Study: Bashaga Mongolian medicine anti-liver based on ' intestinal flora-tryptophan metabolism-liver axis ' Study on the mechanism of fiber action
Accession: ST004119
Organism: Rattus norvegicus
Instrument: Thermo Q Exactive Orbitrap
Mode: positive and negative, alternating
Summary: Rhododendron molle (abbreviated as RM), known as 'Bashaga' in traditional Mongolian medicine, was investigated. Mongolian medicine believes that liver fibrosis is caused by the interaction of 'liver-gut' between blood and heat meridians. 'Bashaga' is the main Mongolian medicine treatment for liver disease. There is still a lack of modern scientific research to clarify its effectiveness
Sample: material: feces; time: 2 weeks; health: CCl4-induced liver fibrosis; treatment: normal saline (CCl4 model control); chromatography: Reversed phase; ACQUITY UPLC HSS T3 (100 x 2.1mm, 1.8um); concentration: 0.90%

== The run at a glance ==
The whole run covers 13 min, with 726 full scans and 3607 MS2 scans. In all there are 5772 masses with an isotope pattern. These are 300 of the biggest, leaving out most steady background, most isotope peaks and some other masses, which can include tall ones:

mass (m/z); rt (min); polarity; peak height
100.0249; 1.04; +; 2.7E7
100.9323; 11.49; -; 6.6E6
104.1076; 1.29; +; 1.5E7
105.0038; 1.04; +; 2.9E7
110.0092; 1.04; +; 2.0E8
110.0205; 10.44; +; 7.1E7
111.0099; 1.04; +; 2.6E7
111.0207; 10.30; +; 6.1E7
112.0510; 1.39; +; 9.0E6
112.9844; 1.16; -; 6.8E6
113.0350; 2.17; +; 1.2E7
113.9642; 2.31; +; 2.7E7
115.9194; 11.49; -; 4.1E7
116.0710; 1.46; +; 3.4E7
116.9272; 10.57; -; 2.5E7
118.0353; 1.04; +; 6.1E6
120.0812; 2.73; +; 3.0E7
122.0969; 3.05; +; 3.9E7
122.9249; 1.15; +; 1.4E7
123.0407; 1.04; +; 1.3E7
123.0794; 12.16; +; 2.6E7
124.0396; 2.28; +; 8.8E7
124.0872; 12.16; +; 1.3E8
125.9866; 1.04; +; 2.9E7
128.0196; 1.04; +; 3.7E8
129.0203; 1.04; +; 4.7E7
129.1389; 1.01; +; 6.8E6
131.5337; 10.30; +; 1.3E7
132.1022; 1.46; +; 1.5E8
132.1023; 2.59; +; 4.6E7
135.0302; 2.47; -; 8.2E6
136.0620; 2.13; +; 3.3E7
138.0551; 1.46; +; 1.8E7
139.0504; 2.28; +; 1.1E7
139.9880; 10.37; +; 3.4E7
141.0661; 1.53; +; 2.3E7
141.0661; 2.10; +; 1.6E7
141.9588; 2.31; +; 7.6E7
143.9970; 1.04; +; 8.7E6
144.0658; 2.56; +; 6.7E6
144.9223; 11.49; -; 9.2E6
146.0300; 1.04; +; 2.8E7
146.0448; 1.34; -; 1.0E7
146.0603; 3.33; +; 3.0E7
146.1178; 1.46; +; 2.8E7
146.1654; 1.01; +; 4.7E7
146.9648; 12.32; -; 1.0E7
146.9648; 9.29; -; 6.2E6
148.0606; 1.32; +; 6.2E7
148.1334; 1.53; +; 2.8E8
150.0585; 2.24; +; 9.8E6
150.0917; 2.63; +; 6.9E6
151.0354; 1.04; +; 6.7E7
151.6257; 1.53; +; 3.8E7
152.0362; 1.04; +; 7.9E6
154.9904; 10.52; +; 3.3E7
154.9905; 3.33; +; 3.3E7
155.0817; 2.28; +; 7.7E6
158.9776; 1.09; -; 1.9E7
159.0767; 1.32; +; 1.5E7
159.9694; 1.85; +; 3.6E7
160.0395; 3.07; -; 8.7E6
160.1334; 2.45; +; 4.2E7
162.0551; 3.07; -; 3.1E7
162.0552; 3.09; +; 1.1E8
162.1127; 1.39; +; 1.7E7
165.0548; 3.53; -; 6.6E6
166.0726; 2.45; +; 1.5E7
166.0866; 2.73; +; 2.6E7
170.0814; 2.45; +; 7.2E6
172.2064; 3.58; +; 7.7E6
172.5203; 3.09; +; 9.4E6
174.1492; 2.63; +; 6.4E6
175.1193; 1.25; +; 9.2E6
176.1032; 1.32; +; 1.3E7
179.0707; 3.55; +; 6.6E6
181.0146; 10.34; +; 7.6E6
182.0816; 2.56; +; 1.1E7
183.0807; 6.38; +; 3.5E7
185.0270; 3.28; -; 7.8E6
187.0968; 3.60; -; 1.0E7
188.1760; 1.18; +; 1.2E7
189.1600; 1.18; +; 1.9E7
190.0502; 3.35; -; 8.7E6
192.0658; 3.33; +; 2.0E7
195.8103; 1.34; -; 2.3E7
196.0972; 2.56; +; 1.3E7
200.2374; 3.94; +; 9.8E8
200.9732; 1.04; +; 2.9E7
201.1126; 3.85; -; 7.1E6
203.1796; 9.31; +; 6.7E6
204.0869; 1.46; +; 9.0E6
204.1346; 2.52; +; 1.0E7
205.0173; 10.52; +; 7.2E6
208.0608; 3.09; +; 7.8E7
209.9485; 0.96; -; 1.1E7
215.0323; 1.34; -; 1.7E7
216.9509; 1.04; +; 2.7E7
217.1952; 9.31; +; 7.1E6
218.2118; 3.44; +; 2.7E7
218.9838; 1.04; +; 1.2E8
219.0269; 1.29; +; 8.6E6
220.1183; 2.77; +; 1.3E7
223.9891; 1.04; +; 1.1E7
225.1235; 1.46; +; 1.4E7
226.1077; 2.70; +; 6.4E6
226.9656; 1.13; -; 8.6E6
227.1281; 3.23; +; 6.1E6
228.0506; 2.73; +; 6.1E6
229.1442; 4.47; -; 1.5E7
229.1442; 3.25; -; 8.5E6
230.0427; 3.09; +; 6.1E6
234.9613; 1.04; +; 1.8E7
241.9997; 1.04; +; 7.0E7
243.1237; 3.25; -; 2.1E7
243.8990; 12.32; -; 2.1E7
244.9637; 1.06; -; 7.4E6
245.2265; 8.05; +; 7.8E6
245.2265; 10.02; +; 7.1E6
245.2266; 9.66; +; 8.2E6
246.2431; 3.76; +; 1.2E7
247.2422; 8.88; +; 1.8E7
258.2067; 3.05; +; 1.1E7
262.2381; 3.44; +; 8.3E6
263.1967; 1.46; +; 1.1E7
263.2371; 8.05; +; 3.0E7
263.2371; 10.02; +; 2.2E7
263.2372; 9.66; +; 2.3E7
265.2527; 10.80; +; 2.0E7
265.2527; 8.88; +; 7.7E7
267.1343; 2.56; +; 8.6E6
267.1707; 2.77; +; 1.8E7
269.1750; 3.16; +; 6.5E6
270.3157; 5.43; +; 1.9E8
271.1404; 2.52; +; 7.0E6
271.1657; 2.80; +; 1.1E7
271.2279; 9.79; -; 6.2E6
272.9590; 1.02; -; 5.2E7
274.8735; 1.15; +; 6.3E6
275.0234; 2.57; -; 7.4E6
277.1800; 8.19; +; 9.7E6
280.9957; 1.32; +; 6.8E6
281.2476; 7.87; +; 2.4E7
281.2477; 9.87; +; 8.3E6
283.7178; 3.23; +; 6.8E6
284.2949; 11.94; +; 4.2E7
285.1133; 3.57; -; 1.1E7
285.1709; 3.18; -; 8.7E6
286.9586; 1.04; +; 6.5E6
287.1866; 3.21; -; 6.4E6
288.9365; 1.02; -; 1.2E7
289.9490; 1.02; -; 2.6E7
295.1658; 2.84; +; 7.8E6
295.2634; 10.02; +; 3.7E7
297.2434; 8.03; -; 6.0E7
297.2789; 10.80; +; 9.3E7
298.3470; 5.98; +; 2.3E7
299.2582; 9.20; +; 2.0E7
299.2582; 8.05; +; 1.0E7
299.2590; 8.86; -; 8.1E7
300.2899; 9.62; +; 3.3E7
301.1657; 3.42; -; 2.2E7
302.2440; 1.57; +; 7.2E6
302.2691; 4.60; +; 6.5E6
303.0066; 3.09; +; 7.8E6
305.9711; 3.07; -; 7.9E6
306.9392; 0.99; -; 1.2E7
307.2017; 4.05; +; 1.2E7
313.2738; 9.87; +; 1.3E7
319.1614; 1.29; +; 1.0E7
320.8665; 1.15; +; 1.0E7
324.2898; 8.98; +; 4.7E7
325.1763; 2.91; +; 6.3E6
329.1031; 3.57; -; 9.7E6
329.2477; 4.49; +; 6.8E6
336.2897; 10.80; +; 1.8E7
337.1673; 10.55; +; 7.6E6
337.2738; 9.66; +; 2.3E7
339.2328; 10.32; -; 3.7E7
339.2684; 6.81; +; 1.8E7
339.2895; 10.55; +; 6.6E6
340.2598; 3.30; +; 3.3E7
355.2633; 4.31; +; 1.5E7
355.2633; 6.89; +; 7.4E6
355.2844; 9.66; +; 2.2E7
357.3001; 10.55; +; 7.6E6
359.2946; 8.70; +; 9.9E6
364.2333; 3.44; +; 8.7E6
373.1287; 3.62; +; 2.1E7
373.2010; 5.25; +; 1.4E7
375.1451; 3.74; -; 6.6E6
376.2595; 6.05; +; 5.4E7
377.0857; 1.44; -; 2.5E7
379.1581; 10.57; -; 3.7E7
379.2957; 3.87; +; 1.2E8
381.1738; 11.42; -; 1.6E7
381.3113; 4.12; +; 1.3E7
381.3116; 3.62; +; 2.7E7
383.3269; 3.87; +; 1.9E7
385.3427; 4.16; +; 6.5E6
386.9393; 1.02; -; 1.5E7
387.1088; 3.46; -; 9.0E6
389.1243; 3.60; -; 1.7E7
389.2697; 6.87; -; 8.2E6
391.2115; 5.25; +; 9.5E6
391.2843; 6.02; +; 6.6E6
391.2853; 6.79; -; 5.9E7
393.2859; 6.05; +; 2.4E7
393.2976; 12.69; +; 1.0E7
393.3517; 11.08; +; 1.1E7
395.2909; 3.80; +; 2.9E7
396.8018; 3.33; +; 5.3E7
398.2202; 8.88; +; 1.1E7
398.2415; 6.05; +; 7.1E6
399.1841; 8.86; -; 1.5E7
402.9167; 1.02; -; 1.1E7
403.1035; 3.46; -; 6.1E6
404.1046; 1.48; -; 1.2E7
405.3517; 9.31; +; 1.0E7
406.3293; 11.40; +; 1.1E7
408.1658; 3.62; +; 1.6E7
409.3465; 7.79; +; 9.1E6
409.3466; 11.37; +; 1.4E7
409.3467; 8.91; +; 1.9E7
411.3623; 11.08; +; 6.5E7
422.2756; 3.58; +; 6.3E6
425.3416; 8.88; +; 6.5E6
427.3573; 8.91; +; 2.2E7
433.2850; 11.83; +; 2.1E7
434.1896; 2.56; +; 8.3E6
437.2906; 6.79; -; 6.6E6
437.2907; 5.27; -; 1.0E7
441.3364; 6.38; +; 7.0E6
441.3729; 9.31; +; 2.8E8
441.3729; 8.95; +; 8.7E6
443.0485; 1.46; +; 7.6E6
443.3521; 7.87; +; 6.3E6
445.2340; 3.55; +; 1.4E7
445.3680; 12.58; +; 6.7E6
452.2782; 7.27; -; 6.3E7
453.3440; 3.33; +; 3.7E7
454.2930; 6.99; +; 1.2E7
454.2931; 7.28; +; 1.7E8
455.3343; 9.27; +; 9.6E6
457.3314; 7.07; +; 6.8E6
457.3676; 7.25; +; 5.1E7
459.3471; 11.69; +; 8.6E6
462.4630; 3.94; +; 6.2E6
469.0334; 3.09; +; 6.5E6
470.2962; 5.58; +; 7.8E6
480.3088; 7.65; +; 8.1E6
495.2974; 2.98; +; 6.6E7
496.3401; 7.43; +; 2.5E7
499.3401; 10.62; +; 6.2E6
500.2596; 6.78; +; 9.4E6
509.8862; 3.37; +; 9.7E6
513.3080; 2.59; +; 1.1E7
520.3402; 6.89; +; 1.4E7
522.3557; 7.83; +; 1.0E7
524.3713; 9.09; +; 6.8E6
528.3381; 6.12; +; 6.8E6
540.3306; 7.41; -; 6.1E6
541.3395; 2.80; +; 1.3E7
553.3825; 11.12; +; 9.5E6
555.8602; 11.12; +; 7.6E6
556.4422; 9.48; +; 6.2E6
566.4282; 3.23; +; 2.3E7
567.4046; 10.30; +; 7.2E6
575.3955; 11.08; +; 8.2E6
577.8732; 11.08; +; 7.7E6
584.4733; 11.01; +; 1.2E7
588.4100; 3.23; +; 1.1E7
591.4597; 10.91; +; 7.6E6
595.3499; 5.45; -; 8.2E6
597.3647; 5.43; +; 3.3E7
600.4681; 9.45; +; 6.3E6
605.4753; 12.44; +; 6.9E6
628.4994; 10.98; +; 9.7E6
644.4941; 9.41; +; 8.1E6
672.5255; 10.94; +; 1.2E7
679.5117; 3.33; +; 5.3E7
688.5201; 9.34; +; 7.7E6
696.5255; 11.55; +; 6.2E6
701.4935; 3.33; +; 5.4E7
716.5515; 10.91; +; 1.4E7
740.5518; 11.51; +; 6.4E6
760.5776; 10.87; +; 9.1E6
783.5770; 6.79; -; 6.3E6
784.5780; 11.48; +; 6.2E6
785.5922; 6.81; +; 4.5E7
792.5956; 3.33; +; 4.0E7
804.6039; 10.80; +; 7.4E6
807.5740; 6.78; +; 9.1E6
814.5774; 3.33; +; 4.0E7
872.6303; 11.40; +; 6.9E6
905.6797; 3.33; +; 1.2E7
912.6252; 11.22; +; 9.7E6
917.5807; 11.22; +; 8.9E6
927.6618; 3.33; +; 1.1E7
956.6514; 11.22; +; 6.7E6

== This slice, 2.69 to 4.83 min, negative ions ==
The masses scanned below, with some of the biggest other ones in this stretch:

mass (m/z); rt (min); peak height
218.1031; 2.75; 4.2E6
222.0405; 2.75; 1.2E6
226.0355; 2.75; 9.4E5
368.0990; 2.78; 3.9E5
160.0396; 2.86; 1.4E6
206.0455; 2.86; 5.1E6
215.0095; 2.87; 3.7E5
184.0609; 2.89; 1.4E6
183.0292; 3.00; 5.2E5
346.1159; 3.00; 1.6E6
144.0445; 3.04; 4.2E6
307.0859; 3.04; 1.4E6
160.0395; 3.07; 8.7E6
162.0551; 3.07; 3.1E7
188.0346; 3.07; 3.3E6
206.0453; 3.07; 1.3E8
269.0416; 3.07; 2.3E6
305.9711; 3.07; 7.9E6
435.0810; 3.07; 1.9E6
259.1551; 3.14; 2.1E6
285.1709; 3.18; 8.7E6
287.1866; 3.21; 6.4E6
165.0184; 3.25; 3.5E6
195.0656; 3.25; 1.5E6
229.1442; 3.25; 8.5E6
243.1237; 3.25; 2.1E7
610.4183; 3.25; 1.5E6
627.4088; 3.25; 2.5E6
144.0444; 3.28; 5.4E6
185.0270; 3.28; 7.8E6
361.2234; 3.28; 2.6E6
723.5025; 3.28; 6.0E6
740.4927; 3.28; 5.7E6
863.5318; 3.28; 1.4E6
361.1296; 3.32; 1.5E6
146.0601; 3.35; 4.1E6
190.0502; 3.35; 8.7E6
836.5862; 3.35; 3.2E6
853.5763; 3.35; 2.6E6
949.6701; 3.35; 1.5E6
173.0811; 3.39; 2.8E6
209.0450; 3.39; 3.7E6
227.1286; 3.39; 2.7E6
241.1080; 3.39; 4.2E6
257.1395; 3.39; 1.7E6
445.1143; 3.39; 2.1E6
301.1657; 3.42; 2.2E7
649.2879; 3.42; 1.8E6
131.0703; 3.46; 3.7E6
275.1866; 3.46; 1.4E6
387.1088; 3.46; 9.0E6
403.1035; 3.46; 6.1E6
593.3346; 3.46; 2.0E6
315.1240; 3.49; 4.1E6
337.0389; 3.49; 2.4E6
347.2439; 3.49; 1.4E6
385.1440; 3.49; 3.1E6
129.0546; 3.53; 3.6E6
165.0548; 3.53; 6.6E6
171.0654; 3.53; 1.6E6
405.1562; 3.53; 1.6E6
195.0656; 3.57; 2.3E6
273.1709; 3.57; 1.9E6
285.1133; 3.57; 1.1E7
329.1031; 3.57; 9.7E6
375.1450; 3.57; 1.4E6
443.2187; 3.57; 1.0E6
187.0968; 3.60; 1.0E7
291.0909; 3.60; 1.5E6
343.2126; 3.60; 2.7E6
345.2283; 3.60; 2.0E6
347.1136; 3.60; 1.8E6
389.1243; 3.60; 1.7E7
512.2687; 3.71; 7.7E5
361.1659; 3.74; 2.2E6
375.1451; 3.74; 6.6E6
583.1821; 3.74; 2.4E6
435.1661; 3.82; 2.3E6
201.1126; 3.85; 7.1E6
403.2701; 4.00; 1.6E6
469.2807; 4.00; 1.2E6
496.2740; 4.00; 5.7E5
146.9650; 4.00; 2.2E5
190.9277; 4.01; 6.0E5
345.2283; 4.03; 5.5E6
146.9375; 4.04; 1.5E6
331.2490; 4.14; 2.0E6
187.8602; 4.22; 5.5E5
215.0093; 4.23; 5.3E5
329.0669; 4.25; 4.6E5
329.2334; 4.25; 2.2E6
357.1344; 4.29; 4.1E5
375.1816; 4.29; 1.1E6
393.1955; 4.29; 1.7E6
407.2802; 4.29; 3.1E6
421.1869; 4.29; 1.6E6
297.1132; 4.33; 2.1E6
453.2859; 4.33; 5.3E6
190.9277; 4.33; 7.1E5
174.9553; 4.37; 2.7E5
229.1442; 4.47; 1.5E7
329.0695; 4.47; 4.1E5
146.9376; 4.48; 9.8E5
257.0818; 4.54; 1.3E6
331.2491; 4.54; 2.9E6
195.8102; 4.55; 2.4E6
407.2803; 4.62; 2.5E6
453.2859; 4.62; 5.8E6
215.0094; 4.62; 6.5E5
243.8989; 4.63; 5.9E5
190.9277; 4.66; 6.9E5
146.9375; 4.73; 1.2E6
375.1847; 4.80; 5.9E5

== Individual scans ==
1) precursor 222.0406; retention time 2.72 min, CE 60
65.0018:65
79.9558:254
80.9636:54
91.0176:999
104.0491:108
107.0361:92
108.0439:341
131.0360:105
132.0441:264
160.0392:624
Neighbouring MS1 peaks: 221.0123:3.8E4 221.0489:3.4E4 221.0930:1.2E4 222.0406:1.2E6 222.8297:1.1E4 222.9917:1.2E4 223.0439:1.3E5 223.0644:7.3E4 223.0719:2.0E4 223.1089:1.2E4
Best ion formula, uncertain: C10H8NO5-. Another ion of the same compound would help confirm this.

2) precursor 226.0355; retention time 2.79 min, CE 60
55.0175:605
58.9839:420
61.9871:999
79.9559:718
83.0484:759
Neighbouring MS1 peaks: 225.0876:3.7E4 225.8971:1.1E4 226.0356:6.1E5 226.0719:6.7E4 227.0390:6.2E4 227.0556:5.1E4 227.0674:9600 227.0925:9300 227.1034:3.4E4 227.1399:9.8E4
Likely inorganic or metal-containing ion. This scan alone may not settle the call. Confidence 0.78.

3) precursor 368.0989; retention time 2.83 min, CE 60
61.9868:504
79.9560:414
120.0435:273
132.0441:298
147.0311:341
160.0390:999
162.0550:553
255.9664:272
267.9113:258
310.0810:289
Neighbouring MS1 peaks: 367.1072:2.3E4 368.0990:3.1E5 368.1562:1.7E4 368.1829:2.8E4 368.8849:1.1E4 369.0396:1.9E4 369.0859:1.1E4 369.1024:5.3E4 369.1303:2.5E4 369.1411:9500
Best ion formula, uncertain: C16H18NO9-.

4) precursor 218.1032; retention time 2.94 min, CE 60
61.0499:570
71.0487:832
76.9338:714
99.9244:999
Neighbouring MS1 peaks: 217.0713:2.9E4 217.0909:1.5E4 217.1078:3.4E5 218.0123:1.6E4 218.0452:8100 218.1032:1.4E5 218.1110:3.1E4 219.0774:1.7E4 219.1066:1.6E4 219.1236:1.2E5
Best ion formula, uncertain: C9H16NO5-. Some main peaks are unassigned, so the spectrum may be mixed.

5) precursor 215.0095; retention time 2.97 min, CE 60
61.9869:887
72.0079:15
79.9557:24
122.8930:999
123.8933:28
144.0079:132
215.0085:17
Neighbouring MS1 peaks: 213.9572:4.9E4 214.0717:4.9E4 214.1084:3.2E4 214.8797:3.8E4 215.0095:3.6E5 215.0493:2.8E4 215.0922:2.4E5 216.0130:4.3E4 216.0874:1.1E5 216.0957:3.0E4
Likely inorganic or metal-containing ion. Confidence 0.80. The spectrum may be mixed.

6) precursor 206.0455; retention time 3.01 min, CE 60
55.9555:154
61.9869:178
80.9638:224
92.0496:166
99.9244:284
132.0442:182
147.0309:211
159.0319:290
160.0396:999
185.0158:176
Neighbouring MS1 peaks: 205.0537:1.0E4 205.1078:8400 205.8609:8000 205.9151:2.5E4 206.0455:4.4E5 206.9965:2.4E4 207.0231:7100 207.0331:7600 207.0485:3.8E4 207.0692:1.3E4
Best ion formula, uncertain: C10H8NO4-.

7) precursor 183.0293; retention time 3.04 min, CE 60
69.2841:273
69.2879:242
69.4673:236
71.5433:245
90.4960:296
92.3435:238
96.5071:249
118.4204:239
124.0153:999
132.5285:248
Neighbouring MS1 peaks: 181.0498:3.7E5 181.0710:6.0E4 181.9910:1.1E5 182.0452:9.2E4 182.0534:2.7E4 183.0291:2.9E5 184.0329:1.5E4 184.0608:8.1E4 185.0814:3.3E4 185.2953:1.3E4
Best ion formula, uncertain: C8H7O5-. This scan alone may not settle the call. Some main peaks are unassigned, so the spectrum may be mixed.

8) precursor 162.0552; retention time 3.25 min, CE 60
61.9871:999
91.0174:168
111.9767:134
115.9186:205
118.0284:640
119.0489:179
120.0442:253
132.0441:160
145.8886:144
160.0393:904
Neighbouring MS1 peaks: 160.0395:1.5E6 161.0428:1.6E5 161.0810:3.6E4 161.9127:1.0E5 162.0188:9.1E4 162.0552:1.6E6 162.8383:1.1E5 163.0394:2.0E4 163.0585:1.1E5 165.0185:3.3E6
Losses from the precursor: CH2O to 132.0441, C2H2O to 120.0442, HNCO to 119.0489. No formula scored well. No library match.

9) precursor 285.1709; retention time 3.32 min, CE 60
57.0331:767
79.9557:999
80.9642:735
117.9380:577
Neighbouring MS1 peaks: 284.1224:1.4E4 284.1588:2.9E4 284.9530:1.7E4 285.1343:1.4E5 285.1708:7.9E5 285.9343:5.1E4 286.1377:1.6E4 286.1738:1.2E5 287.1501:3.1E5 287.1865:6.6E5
Best ion formula, uncertain: C15H25O5-. Some main peaks are unassigned, so the spectrum may be mixed.

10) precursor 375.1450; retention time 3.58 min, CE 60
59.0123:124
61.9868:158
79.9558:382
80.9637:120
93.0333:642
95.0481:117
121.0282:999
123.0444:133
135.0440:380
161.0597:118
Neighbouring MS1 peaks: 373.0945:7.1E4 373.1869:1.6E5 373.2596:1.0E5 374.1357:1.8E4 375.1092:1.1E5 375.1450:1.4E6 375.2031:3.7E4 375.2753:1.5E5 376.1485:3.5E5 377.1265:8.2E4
Best ion formula, uncertain: C20H23O7-. Another ion of the same compound would help confirm this.

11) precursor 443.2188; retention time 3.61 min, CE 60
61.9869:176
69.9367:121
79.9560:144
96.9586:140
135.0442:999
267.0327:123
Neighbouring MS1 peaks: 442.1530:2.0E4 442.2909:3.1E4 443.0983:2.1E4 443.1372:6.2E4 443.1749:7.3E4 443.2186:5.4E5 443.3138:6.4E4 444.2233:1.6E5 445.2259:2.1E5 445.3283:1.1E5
Best ion formula, uncertain: C24H31N2O6-.

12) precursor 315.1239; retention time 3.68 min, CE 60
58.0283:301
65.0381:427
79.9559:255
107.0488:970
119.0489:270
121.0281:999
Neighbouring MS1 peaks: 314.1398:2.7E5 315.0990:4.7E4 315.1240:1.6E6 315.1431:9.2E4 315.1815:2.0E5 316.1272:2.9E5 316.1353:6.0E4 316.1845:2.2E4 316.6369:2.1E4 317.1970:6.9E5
Composition C18H19O5-; not identified further.

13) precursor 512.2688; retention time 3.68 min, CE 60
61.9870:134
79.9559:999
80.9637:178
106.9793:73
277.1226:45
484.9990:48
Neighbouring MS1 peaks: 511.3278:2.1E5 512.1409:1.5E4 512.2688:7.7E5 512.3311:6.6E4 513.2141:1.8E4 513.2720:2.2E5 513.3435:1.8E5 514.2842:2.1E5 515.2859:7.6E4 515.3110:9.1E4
Best ion formula, uncertain: C26H42NO7S-. This spectrum alone may not be enough to confirm it.

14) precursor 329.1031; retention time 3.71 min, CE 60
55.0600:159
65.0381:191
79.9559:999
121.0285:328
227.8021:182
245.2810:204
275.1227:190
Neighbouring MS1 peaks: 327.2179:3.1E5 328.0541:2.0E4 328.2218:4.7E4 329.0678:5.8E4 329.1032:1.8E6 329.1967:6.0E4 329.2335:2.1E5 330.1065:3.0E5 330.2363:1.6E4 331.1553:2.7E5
Best ion formula, uncertain: C18H17O6-. This scan alone may not settle the call. Some main peaks are unassigned, so the spectrum may be mixed.

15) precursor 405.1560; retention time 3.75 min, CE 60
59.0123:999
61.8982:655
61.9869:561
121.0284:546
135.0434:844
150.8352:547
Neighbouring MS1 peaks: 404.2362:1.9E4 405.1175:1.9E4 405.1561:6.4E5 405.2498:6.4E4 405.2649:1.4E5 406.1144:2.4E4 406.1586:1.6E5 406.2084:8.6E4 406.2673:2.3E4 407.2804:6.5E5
Best ion formula, uncertain: C21H25O8-. Some main peaks are unassigned, so the spectrum may be mixed.

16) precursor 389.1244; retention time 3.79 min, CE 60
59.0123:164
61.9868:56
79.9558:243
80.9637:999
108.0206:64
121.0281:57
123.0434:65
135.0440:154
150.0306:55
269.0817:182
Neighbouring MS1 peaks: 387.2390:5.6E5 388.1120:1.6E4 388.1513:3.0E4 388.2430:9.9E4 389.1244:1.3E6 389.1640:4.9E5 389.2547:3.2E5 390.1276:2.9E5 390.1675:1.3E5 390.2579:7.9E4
Best ion formula, uncertain: C20H21O8-. Another ion of the same compound would help confirm this. Some main peaks are unassigned, so the spectrum may be mixed.

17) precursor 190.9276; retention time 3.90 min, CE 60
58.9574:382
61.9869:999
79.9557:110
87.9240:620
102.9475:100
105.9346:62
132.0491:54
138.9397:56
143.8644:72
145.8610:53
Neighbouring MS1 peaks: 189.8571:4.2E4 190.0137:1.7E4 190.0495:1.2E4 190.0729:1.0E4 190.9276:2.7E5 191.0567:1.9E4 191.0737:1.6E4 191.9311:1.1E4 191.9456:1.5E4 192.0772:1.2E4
Likely inorganic or metal-containing ion. Confidence 0.80.

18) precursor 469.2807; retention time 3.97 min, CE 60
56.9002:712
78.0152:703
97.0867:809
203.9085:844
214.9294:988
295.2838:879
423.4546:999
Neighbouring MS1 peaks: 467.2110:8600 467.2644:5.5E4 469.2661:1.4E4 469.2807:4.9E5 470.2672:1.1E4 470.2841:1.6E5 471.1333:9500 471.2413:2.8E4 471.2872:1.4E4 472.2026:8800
Best ion formula, uncertain: C25H41O8-. Another ion of the same compound would help confirm this. Some main peaks are unassigned, so the spectrum may be mixed.

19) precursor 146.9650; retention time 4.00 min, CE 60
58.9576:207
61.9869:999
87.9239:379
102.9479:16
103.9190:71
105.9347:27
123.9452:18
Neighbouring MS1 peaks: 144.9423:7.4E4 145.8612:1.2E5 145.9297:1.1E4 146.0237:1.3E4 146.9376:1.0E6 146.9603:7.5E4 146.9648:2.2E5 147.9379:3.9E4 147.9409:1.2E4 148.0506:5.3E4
Likely inorganic or metal-containing ion. Confidence 0.80. The spectrum may be mixed.

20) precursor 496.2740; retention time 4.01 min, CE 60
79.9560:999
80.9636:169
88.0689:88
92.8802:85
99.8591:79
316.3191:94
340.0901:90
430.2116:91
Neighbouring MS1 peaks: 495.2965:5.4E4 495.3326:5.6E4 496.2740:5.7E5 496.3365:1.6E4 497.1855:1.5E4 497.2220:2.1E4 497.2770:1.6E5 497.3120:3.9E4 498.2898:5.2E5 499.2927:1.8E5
Best ion formula, uncertain: C26H42NO6S-.

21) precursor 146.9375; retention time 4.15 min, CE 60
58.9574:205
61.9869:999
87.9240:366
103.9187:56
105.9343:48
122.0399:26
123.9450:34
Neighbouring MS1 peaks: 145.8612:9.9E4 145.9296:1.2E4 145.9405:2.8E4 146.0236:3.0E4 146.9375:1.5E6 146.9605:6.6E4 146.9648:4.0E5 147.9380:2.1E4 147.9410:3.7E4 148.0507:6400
Likely inorganic or metal-containing ion. Confidence 0.80.

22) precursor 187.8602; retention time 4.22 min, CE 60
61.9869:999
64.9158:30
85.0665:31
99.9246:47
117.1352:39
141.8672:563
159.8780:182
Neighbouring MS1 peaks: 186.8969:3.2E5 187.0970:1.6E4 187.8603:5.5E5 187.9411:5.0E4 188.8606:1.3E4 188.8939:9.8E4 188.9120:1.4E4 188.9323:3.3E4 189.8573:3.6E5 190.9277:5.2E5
Likely inorganic or metal-containing ion. Confidence 0.80.

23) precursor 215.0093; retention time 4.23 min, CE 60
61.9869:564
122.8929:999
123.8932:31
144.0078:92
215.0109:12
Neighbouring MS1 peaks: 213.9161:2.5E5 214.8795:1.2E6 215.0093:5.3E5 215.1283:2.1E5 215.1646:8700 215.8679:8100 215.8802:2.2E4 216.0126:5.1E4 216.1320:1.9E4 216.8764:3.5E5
Likely inorganic or metal-containing ion. Confidence 0.80. The spectrum may be mixed.

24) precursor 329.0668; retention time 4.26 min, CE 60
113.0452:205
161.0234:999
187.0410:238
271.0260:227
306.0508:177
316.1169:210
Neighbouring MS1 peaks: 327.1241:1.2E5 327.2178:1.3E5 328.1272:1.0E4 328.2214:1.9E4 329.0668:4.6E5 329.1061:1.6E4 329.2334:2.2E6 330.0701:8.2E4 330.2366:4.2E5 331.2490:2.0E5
Best ion formula, uncertain: C17H13O7-. The spectrum may be mixed.

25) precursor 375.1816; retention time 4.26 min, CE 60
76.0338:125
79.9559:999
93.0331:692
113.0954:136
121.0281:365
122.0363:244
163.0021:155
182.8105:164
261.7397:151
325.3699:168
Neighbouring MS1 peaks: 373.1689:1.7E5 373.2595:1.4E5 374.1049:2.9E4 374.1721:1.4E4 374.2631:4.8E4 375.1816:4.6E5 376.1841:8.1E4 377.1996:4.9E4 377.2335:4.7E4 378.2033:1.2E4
Best ion formula, uncertain: C21H27O6-. Some main peaks are unassigned, so the spectrum may be mixed.

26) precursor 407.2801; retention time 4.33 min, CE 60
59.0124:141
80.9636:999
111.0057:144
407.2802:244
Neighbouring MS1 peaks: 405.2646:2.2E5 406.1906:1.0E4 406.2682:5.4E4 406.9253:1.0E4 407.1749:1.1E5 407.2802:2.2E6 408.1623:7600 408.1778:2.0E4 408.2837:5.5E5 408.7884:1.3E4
Best ion formula, uncertain: C24H39O5-. Another ion of the same compound would help confirm this. Some main peaks are unassigned, so the spectrum may be mixed.

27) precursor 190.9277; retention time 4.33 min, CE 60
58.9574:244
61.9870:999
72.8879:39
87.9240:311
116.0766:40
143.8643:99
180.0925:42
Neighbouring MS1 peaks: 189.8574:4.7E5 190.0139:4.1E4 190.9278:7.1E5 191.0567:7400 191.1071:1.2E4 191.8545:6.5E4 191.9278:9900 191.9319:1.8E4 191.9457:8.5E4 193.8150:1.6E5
Likely inorganic or metal-containing ion. Confidence 0.80.

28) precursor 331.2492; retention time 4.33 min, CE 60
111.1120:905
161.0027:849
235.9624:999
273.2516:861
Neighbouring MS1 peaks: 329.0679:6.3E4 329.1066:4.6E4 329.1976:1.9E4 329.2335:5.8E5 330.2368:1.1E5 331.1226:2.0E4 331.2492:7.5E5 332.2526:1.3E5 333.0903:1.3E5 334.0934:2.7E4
Best ion formula, uncertain: C18H35O5-. Some main peaks are unassigned, so the spectrum may be mixed.

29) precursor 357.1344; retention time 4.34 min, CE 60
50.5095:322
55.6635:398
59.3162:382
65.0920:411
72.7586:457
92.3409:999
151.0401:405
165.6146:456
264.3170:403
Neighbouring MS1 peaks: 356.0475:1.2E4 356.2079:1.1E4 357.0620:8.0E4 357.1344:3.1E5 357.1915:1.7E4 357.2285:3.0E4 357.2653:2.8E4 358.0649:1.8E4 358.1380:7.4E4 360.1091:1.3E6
Composition C20H21O6-; not identified further. Some main peaks are unassigned, so the spectrum may be mixed.

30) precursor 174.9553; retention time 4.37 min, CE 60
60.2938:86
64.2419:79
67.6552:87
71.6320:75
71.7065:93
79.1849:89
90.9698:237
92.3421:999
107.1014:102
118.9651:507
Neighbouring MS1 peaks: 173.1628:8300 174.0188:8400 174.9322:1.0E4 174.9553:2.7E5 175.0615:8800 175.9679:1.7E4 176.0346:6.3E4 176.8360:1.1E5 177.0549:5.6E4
Likely inorganic or metal-containing ion. This scan alone may not settle the call. Confidence 0.78.

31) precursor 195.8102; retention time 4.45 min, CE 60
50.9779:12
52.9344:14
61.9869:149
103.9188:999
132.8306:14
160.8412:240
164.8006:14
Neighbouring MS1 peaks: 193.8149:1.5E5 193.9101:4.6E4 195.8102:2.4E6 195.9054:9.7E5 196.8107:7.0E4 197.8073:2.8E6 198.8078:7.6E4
Likely inorganic or metal-containing ion. This scan alone may not settle the call. Confidence 0.78.

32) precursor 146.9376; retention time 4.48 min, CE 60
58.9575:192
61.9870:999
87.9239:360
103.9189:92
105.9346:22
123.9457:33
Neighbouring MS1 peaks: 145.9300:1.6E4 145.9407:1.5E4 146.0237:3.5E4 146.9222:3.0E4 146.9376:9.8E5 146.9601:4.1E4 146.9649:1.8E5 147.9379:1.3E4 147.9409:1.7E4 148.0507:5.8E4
Likely inorganic or metal-containing ion. Confidence 0.80.

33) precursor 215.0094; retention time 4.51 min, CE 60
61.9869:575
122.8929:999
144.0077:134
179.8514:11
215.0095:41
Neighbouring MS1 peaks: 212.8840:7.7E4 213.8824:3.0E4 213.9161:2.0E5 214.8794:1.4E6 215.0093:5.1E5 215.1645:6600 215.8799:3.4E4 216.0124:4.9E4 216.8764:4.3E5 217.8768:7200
Likely inorganic or metal-containing ion. Confidence 0.80. The spectrum may be mixed.

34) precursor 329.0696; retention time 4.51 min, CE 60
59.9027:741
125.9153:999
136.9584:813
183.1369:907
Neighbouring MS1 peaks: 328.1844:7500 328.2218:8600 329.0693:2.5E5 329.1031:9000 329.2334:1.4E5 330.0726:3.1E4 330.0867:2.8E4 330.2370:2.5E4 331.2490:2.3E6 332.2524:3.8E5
Likely inorganic or metal-containing ion. Confidence 0.65.

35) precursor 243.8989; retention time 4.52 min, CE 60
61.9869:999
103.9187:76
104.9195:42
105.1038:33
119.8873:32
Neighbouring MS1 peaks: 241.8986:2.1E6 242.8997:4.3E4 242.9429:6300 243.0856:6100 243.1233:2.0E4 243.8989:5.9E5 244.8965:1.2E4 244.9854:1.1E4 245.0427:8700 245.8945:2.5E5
Likely inorganic or metal-containing ion. Confidence 0.80.

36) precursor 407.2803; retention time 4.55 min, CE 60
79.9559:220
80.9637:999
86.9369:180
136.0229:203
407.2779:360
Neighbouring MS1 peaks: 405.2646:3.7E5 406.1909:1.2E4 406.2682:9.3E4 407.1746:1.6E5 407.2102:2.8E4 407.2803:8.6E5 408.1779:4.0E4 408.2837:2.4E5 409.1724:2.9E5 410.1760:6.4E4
Best ion formula, uncertain: C24H39O5-. Some main peaks are unassigned, so the spectrum may be mixed.

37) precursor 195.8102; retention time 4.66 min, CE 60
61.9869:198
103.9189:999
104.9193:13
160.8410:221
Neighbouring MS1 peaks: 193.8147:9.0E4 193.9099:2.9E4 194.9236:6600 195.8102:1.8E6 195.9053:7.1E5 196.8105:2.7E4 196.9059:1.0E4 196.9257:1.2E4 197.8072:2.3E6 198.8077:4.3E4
Likely inorganic or metal-containing ion. This scan alone may not settle the call. Confidence 0.78.

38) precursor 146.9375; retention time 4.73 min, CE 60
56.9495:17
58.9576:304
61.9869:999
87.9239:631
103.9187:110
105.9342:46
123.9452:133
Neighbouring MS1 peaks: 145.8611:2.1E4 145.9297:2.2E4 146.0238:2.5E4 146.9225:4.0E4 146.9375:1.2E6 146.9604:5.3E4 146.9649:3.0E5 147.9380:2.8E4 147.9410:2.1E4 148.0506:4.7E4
Likely inorganic or metal-containing ion. Confidence 0.80.

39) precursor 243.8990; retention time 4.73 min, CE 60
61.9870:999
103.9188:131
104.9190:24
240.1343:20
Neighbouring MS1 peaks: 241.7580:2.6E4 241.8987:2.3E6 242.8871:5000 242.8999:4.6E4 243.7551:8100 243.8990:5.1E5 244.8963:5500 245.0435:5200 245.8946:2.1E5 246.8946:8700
Likely inorganic or metal-containing ion. Confidence 0.80.

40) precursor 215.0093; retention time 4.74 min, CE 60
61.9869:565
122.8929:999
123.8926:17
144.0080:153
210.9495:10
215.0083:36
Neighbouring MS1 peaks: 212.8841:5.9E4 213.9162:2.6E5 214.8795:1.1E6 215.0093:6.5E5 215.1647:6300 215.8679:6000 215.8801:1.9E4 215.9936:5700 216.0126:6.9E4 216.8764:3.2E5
Likely inorganic or metal-containing ion. Confidence 0.80. The spectrum may be mixed.

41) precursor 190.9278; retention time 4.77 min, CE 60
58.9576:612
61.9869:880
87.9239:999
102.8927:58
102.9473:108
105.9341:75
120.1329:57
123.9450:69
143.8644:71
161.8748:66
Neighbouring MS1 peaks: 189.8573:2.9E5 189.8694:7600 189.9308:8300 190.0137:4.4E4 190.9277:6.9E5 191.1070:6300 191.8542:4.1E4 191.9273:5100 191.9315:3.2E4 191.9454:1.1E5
Likely inorganic or metal-containing ion. Confidence 0.80.

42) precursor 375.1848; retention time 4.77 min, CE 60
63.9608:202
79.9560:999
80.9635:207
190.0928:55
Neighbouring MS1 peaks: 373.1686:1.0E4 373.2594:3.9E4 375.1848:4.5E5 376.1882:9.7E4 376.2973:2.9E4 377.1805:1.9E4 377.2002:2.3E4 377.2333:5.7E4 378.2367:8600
Best ion formula, uncertain: C18H31O6S-. This scan alone may not settle the call.

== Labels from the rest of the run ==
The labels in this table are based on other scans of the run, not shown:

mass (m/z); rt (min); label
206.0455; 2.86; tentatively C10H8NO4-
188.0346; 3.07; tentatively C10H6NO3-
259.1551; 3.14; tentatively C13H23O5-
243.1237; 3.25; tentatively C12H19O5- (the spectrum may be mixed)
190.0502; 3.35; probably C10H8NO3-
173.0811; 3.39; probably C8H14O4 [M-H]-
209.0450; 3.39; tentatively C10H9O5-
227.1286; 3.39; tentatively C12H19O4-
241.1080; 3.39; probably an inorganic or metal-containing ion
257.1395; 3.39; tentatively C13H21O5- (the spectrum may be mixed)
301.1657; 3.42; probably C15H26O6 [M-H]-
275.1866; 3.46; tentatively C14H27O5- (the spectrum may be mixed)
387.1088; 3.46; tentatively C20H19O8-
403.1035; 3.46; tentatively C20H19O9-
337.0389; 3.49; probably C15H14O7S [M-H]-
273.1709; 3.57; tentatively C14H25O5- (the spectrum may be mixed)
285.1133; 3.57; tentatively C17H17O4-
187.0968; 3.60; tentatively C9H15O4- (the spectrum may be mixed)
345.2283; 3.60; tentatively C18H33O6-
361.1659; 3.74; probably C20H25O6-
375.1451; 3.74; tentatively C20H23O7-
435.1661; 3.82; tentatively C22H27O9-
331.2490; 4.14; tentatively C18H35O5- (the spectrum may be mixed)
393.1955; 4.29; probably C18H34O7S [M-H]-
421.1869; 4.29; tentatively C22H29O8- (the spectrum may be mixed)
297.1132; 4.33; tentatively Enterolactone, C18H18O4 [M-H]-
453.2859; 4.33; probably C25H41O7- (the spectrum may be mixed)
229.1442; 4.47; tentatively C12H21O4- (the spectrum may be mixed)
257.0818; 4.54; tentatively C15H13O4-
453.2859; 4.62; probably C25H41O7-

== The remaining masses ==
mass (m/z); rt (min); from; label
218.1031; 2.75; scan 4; tentatively C9H16NO5- (the spectrum may be mixed)
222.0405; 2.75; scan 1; tentatively C10H8NO5-
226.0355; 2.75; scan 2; probably an inorganic or metal-containing ion
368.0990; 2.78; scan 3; tentatively C16H18NO9-
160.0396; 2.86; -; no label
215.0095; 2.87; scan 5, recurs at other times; probably an inorganic or metal-containing ion (perhaps background, or a peak's tail)
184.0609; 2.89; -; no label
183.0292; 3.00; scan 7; tentatively C8H7O5- (the spectrum may be mixed)
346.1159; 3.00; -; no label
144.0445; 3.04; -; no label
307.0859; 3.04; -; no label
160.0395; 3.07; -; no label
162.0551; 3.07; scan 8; no label
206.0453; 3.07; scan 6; tentatively C10H8NO4-, which with 269.0416 and 435.0810 fits [M-H]- of C10H9NO4
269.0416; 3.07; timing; probably [M+NO3]- of the molecule that gives 206.0453 (tentatively C10H9NO4)
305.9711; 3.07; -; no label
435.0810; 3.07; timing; probably [2M+Na-2H]- of the molecule that gives 206.0453 (tentatively C10H9NO4)
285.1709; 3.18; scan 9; tentatively C15H25O5- (the spectrum may be mixed)
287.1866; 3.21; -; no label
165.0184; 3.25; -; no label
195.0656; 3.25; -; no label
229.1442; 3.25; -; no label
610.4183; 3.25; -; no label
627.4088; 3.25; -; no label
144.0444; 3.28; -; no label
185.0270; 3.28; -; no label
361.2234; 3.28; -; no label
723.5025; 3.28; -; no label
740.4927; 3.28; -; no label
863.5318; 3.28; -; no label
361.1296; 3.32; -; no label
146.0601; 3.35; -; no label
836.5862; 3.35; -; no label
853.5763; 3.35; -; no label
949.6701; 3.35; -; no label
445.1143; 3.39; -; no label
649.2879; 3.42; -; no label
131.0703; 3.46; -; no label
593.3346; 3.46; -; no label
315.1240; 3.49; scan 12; probably C18H19O5-
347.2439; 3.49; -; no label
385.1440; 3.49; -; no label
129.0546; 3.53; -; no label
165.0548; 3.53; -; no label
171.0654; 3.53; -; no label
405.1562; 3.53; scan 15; tentatively C21H25O8- (the spectrum may be mixed)
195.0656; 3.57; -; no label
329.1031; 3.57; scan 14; tentatively C18H17O6- (the spectrum may be mixed)
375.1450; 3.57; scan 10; tentatively C20H23O7-
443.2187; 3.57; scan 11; tentatively C24H31N2O6-
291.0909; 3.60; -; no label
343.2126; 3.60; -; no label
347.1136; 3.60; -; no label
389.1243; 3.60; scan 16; tentatively C20H21O8- (the spectrum may be mixed)
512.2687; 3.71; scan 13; tentatively C26H42NO7S-
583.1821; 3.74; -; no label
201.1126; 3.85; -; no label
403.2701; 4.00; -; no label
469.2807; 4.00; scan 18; tentatively C25H41O8- (the spectrum may be mixed)
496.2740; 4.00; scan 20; tentatively C26H42NO6S-
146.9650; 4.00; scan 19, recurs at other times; probably an inorganic or metal-containing ion (perhaps background, or a peak's tail)
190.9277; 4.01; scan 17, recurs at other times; probably an inorganic or metal-containing ion (perhaps background, or a peak's tail)
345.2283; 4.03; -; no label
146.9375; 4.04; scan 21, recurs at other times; probably an inorganic or metal-containing ion (perhaps background, or a peak's tail)
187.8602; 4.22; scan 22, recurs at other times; probably an inorganic or metal-containing ion (perhaps background, or a peak's tail)
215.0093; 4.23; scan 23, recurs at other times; probably an inorganic or metal-containing ion (perhaps background, or a peak's tail)
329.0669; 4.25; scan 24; tentatively C17H13O7- (the spectrum may be mixed)
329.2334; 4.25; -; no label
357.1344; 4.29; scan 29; probably C20H21O6- (the spectrum may be mixed)
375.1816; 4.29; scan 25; tentatively C21H27O6- (the spectrum may be mixed)
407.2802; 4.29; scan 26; tentatively C24H39O5- (the spectrum may be mixed)
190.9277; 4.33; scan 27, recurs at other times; probably an inorganic or metal-containing ion (perhaps background, or a peak's tail)
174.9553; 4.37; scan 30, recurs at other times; probably an inorganic or metal-containing ion (perhaps background, or a peak's tail)
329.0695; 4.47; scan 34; probably an inorganic or metal-containing ion
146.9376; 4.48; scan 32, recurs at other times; probably an inorganic or metal-containing ion (perhaps background, or a peak's tail)
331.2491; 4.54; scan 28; tentatively C18H35O5- (the spectrum may be mixed)
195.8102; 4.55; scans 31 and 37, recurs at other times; probably an inorganic or metal-containing ion (perhaps background, or a peak's tail)
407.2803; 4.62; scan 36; tentatively C24H39O5- (the spectrum may be mixed)
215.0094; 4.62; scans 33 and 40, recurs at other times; probably an inorganic or metal-containing ion (perhaps background, or a peak's tail)
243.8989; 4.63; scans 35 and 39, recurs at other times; probably an inorganic or metal-containing ion (perhaps background, or a peak's tail)
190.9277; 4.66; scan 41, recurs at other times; probably an inorganic or metal-containing ion (perhaps background, or a peak's tail)
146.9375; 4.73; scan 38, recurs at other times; probably an inorganic or metal-containing ion (perhaps background, or a peak's tail)
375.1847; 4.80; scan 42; tentatively C18H31O6S-

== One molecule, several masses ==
- At 3.07 min, 3 masses probably come from one molecule, C10H9NO4: 206.0453 [M-H]-, 269.0416 [M+NO3]- and 435.0810 [2M+Na-2H]-.